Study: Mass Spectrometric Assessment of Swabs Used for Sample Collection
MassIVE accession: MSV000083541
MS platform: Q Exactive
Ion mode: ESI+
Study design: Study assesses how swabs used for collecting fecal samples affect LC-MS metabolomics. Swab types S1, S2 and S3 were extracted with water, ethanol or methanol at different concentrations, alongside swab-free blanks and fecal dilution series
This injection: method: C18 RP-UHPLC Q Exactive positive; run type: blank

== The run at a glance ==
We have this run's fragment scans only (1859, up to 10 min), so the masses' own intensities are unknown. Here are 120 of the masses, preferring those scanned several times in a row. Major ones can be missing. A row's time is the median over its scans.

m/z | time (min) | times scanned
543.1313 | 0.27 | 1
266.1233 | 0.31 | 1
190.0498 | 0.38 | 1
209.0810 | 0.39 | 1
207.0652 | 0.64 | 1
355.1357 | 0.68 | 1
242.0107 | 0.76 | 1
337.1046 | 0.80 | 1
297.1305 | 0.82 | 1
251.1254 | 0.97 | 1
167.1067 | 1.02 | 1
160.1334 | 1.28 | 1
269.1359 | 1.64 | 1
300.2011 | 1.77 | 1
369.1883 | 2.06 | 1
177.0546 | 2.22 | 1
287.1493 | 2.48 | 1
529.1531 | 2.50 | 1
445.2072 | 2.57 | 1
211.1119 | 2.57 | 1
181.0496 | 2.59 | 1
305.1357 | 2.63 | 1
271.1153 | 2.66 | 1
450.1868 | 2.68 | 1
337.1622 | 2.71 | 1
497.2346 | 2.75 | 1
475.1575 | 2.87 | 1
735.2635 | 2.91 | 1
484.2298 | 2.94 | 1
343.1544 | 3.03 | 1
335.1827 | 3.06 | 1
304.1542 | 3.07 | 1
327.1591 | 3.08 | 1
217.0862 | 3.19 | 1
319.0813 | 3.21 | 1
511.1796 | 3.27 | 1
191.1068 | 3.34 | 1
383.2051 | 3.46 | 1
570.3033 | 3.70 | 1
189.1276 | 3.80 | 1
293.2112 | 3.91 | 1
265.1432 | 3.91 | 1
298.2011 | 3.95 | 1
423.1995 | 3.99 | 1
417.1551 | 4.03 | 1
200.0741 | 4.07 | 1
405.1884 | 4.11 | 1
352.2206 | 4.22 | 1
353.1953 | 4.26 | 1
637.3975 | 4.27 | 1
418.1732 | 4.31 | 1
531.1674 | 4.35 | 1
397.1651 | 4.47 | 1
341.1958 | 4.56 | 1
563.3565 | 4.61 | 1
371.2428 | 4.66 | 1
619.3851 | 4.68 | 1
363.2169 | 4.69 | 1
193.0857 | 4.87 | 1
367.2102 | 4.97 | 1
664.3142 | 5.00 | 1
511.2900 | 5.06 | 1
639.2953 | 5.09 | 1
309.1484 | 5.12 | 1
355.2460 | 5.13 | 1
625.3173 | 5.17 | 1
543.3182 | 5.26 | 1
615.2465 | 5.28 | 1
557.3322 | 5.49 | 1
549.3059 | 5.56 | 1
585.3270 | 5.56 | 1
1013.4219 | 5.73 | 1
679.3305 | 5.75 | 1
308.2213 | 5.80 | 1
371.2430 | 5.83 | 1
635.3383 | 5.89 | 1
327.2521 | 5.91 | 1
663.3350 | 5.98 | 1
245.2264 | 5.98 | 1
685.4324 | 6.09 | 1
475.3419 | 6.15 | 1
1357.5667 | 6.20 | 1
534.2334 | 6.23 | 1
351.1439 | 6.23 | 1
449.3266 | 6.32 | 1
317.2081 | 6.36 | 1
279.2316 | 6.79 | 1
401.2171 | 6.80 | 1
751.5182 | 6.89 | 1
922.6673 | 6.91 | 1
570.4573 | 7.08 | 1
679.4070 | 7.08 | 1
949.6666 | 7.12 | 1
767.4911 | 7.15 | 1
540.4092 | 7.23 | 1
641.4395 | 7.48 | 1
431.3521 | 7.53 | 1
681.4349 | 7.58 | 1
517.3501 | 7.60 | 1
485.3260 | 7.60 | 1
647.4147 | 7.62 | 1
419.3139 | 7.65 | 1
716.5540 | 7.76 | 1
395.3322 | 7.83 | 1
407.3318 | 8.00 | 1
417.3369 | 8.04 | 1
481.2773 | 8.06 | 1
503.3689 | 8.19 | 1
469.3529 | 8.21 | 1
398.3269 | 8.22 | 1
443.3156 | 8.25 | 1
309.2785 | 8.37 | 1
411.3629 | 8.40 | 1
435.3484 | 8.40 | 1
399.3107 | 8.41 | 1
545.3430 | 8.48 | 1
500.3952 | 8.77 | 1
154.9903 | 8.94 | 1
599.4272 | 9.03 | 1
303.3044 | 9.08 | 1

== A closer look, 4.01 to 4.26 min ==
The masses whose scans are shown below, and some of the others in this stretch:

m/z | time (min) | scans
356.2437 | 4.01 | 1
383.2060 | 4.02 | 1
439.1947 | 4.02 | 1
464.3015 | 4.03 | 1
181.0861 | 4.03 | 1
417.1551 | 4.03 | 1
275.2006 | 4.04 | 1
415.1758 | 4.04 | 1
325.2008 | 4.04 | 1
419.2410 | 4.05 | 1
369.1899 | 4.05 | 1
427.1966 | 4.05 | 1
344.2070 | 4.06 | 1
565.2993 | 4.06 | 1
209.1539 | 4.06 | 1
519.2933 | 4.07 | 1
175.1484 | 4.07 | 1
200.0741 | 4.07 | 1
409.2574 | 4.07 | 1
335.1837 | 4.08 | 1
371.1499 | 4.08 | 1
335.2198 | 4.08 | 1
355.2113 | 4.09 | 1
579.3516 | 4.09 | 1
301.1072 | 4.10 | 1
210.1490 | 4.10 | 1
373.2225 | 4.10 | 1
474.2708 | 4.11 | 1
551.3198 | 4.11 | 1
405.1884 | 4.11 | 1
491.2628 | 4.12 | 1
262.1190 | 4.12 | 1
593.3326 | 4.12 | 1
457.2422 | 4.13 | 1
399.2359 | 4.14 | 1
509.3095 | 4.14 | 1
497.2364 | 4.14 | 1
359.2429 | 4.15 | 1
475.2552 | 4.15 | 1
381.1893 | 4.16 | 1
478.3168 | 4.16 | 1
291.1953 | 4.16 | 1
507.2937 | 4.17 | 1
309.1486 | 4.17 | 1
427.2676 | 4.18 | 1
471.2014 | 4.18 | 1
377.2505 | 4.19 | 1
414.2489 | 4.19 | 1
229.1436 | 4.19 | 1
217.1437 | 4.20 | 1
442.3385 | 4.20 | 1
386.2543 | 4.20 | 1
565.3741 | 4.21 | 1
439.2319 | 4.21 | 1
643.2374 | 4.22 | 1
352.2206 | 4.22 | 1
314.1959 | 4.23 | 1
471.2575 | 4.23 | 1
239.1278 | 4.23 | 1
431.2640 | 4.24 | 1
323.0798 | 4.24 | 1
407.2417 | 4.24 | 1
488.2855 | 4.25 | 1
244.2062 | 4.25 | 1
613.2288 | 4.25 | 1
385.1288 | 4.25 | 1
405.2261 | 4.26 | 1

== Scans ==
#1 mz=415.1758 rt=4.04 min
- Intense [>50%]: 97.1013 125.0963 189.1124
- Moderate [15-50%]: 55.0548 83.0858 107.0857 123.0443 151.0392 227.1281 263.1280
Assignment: Tentative composition C23H27O7+. This scan alone may not settle the call. (p = 0.87)

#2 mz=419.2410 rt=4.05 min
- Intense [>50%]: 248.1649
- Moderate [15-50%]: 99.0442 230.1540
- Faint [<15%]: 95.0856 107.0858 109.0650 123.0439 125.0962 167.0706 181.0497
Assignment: Small ions: 109.0650 C7H9O+, 107.0858 C8H11+, 99.0442 C5H7O2+, 95.0856 C7H11+.

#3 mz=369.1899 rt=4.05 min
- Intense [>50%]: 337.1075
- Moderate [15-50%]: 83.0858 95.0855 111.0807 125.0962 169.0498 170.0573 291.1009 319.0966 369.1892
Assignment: Small ions: 111.0807 C7H11O+, 95.0855 C7H11+, 83.0858 C6H11+.

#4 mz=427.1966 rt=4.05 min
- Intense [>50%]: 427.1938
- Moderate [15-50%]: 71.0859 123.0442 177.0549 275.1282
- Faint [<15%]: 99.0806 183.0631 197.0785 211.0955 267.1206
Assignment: Small ions: 123.0442 C7H7O2+, 99.0806 C6H11O+, 71.0859 C5H11+.

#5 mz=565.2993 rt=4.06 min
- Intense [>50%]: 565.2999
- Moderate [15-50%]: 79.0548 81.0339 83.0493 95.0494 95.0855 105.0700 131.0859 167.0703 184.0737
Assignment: Small ions: 95.0855 C7H11+, 95.0494 C6H7O+, 83.0493 C5H7O+, 81.0339 C5H5O+, 79.0548 C6H7+.

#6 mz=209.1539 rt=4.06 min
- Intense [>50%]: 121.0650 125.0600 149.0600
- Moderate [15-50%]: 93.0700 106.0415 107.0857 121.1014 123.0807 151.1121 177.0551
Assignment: Composition C13H21O2+; not identified further. (p = 1.00)

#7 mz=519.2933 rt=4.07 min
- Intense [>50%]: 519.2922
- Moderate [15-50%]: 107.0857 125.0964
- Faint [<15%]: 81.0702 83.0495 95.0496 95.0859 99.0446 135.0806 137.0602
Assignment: Small ions: 107.0857 C8H11+, 95.0859 C7H11+, 95.0496 C6H7O+, 83.0495 C5H7O+, 81.0702 C6H9+.

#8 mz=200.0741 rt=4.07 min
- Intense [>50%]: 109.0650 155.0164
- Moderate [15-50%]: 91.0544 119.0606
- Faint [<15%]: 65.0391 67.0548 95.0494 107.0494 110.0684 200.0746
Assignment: Composition C9H14NO2S+; not identified further. (p = 1.00)

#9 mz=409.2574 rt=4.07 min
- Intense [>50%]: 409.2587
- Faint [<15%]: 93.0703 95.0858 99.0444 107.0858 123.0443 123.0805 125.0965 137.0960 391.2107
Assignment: Small ions: 123.0805 C8H11O+, 123.0443 C7H7O2+, 107.0858 C8H11+, 99.0444 C5H7O2+, 93.0703 C7H9+.

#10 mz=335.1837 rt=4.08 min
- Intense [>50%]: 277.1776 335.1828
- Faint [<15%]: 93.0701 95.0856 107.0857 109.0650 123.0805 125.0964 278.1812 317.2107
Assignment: Tentative composition C17H28NaO5+. This ion alone may not settle the call. (p = 0.74)

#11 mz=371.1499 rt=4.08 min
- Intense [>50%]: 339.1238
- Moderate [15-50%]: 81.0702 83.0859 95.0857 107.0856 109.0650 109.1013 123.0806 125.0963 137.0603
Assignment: Precursor loses CH4O to 339.1238. Small ions: 137.0603 C8H9O2+, 109.1013 C8H13+, 95.0857 C7H11+, 83.0859 C6H11+, 81.0702 C6H9+. Formula candidates: C21H23O6+ 0.62; C22H19N4O2+ 0.22.

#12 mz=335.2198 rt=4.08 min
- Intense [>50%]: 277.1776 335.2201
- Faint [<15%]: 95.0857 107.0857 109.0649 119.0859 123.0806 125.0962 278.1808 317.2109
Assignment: Likely formula C18H32O4 ([M+Na]+, ion C18H32NaO4+). This scan alone may not settle the call. (p = 0.90)

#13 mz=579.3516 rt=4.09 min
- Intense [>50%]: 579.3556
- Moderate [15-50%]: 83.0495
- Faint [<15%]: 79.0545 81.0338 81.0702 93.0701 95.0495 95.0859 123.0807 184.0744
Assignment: Small ions: 95.0495 C6H7O+, 93.0701 C7H9+, 83.0495 C5H7O+, 81.0702 C6H9+, 81.0338 C5H5O+. Formula candidates: C32H51O9+ 0.70.

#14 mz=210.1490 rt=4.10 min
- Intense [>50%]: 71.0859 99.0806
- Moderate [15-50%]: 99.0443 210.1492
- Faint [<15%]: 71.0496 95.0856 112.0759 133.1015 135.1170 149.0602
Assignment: Fragments: 135.1170 C10H15+, 99.0806 C6H11O+, 99.0443 C5H7O2+, 71.0859 C5H11+. Composition C12H20NO2+; not identified further. (p = 0.94)

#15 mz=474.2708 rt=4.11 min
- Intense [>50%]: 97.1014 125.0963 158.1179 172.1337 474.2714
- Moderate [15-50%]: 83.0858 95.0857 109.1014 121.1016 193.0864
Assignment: Formula candidates: C23H40NO9+ 0.51. Under C23H40NO9+: fragments: 193.0864 C11H13O3+, 172.1337 C9H18NO2+, 158.1179 C8H16NO2+, 109.1014 C8H13+, 97.1014 C7H13+, 95.0857 C7H11+.

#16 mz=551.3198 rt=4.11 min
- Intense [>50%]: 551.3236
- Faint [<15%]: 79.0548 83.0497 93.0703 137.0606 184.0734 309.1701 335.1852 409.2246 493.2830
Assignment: Small ions: 137.0606 C8H9O2+, 93.0703 C7H9+, 83.0497 C5H7O+, 79.0548 C6H7+.

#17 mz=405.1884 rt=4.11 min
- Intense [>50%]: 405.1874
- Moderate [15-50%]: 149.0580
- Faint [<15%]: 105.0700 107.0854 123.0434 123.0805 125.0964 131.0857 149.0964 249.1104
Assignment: Small ions: 149.0964 C10H13O+, 131.0857 C10H11+, 123.0805 C8H11O+, 107.0854 C8H11+, 105.0700 C8H9+.

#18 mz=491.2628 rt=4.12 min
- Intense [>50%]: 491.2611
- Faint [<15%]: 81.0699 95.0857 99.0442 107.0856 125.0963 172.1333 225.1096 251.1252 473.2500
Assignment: Small ions: 107.0856 C8H11+, 99.0442 C5H7O2+, 95.0857 C7H11+, 81.0699 C6H9+.

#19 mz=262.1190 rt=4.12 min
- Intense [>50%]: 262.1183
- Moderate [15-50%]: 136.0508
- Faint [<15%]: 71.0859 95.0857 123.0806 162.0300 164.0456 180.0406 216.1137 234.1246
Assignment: Assigned product ions: 234.1246 C12H16N3O2+, 216.1137 C12H14N3O+, 180.0406 C7H6N3O3+, 136.0508 C6H6N3O+. Likely formula C13H15N3O3 ([M+H]+, ion C13H16N3O3+). (p = 0.96)

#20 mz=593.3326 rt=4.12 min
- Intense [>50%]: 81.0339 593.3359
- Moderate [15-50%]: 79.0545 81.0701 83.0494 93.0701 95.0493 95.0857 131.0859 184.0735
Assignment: Small ions: 95.0493 C6H7O+, 93.0701 C7H9+, 83.0494 C5H7O+, 81.0339 C5H5O+, 79.0545 C6H7+.

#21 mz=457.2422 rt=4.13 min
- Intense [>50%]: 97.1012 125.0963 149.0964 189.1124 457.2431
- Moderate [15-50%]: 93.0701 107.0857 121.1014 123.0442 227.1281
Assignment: Small ions: 149.0964 C10H13O+, 123.0442 C7H7O2+, 107.0857 C8H11+, 97.1012 C7H13+, 93.0701 C7H9+.

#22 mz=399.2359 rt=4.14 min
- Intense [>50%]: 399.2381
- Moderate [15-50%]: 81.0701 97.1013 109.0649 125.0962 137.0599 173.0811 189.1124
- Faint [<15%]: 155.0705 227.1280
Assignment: Tentative composition C19H36NaO7+. (p = 0.63)

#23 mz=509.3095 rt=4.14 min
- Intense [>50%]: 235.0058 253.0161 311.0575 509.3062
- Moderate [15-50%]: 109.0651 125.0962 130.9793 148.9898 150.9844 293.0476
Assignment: Small ions: 109.0651 C7H9O+.

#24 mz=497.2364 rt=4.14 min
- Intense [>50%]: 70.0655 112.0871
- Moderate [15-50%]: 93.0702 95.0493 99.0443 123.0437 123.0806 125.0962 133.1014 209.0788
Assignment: Small ions: 123.0806 C8H11O+, 112.0871 C5H10N3+, 99.0443 C5H7O2+, 95.0493 C6H7O+, 70.0655 C4H8N+. Commonly read as 70.0655 (proline immonium), though other structures fit.

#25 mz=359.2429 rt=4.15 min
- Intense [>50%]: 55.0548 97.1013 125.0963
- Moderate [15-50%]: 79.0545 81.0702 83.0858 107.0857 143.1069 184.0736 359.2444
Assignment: Tentative composition C19H35O6+. This ion alone may not settle the call. (p = 0.62)

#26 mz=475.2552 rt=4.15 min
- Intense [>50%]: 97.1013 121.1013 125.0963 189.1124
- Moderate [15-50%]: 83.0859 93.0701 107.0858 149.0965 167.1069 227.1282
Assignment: Small ions: 149.0965 C10H13O+, 107.0858 C8H11+, 97.1013 C7H13+, 93.0701 C7H9+, 83.0859 C6H11+. Formula candidates: C23H39O10+ 0.38.

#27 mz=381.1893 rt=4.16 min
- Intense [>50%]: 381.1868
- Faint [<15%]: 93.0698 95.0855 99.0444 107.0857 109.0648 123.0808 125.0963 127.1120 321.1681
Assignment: Precursor loses C2H4O2 to 321.1681. Small ions: 127.1120 C8H15O+, 107.0857 C8H11+, 99.0444 C5H7O2+, 95.0855 C7H11+, 93.0698 C7H9+.

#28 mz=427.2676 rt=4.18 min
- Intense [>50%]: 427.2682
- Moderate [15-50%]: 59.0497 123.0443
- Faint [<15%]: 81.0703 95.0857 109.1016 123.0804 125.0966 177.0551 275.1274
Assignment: Small ions: 123.0443 C7H7O2+, 109.1016 C8H13+, 95.0857 C7H11+, 81.0703 C6H9+, 59.0497 C3H7O+. Formula candidates: C23H39O7+ 0.24. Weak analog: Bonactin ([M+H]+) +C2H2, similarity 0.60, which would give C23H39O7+.

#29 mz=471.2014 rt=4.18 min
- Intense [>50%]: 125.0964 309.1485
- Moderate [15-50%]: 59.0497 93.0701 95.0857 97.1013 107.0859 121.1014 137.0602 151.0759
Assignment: Precursor loses C6H10O5 to 309.1485. Small ions: 107.0859 C8H11+, 97.1013 C7H13+, 95.0857 C7H11+, 93.0701 C7H9+, 59.0497 C3H7O+.

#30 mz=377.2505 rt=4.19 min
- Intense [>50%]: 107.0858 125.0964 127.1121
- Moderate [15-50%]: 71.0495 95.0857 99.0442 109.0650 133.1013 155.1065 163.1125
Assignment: Small ions: 127.1121 C8H15O+, 107.0858 C8H11+, 99.0442 C5H7O2+, 95.0857 C7H11+, 71.0495 C4H7O+.

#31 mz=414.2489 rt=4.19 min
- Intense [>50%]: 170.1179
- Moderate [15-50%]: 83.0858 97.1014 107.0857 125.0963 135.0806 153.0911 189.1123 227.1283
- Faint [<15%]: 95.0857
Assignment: Small ions: 170.1179 C9H16NO2+, 135.0806 C9H11O+, 107.0857 C8H11+, 97.1014 C7H13+, 83.0858 C6H11+. Formula candidates: C21H36NO7+ 0.86.

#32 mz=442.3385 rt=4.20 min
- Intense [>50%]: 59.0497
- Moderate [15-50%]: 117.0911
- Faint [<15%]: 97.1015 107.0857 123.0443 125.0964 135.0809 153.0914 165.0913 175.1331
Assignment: Fragments: 175.1331 C9H19O3+, 153.0914 C9H13O2+, 117.0911 C6H13O2+, 59.0497 C3H7O+. [M+NH4]+ of C21H44O8; best candidate, uncertain: PPG (7), CC(O)COC(C)COC(C)COC(C)COC(C)COC(C)COC(C)CO. (p = 0.68). Likely class: Organooxygen compounds.
Chance of each structure for C21H44O8 [M+NH4]+:
  PPG (7), CC(O)COC(C)COC(C)COC(C)COC(C)COC(C)COC(C)CO, p=68%
  CC(O)COCC(C)OCC(C)OCC(C)OCC(C)OCC(C)OCC(C)O, p=5%
  other, p=27%

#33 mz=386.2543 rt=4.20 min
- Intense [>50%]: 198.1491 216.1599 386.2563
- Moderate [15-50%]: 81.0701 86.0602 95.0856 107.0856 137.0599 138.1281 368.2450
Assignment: Precursor loses H2O to 368.2450. Composition C20H36NO6+; not identified further. This scan alone may not settle the call. (p = 0.94)

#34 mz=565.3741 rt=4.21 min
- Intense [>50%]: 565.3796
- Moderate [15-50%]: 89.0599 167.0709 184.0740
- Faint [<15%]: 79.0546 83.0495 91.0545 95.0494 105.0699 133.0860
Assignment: Small ions: 167.0709 C9H11O3+, 105.0699 C8H9+, 91.0545 C7H7+, 89.0599 C4H9O2+, 83.0495 C5H7O+. Commonly read as 91.0545 (benzyl or tropylium), 89.0599 (polyethylene glycol unit), though other structures fit.

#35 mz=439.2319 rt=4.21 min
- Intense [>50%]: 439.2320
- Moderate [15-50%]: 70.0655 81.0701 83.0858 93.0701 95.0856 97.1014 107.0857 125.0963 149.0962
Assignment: Small ions: 149.0962 C10H13O+, 95.0856 C7H11+, 93.0701 C7H9+, 83.0858 C6H11+, 70.0655 C4H8N+. Commonly read as 70.0655 (proline immonium), though other structures fit.

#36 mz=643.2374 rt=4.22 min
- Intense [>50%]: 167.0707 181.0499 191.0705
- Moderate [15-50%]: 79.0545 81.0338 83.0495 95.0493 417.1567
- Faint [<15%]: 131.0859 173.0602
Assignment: Fragments: 191.0705 C11H11O3+, 181.0499 C9H9O4+, 167.0707 C9H11O3+. Likely formula C33H38O13 ([M+H]+, ion C33H39O13+). (p = 0.87)

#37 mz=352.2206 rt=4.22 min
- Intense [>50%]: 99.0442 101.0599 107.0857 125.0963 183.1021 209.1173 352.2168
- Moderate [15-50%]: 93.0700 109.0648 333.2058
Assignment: Small ions: 109.0648 C7H9O+, 107.0857 C8H11+, 101.0599 C5H9O2+, 99.0442 C5H7O2+, 93.0700 C7H9+.

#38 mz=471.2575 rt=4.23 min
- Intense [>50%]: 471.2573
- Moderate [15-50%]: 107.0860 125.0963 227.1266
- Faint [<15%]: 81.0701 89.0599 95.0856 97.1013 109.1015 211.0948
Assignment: Small ions: 107.0860 C8H11+, 97.1013 C7H13+, 95.0856 C7H11+, 89.0599 C4H9O2+, 81.0701 C6H9+. Commonly read as 89.0599 (polyethylene glycol unit), though other structures fit. Formula candidates: C22H40NaO9+ 0.12.

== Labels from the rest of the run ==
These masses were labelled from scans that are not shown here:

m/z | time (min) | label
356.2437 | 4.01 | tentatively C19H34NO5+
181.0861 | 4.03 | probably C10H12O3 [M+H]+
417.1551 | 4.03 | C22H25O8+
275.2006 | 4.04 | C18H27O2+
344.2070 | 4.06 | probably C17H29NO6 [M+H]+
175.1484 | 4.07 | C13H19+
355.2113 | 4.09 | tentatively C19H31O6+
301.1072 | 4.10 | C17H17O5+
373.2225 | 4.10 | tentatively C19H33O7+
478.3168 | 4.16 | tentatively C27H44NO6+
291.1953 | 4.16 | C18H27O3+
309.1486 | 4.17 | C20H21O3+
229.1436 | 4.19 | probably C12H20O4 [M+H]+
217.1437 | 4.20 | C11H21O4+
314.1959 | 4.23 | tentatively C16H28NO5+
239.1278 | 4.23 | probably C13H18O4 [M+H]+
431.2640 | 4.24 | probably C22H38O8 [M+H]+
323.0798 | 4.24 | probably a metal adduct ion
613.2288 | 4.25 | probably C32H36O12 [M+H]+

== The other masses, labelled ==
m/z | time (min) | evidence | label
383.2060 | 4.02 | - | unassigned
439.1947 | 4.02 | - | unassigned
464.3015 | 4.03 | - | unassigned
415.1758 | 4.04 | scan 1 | tentatively C23H27O7+
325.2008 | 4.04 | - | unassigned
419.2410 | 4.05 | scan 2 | unassigned
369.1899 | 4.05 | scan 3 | unassigned
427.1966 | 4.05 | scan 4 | unassigned
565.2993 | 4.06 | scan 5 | unassigned
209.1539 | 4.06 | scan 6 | C13H21O2+
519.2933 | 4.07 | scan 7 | unassigned
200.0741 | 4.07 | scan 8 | C9H14NO2S+
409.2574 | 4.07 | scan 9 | unassigned
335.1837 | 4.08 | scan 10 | tentatively C17H28NaO5+
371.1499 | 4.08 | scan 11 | unassigned
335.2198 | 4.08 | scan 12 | probably C18H32O4 [M+Na]+
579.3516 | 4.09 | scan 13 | unassigned
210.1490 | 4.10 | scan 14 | C12H20NO2+
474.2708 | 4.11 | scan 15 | unassigned
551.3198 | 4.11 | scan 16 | unassigned
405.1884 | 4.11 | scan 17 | unassigned
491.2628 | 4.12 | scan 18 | unassigned
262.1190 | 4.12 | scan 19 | probably C13H15N3O3 [M+H]+
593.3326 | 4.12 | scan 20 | unassigned
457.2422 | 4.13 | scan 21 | unassigned
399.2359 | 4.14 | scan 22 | tentatively C19H36NaO7+
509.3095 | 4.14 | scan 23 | unassigned
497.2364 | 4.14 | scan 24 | unassigned
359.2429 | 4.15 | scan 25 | tentatively C19H35O6+
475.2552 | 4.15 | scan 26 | unassigned
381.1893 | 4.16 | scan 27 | unassigned
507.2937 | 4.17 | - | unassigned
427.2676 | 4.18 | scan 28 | unassigned
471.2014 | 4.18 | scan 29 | unassigned
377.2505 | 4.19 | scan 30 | unassigned
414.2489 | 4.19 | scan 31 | unassigned
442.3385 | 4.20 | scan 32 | tentatively PPG (7), C21H44O8 [M+NH4]+, usually a lab contaminant
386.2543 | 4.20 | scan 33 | probably C20H36NO6+
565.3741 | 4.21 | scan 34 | unassigned
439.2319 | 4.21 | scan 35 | unassigned
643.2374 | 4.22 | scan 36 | probably C33H38O13 [M+H]+
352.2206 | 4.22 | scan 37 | unassigned
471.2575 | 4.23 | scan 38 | unassigned
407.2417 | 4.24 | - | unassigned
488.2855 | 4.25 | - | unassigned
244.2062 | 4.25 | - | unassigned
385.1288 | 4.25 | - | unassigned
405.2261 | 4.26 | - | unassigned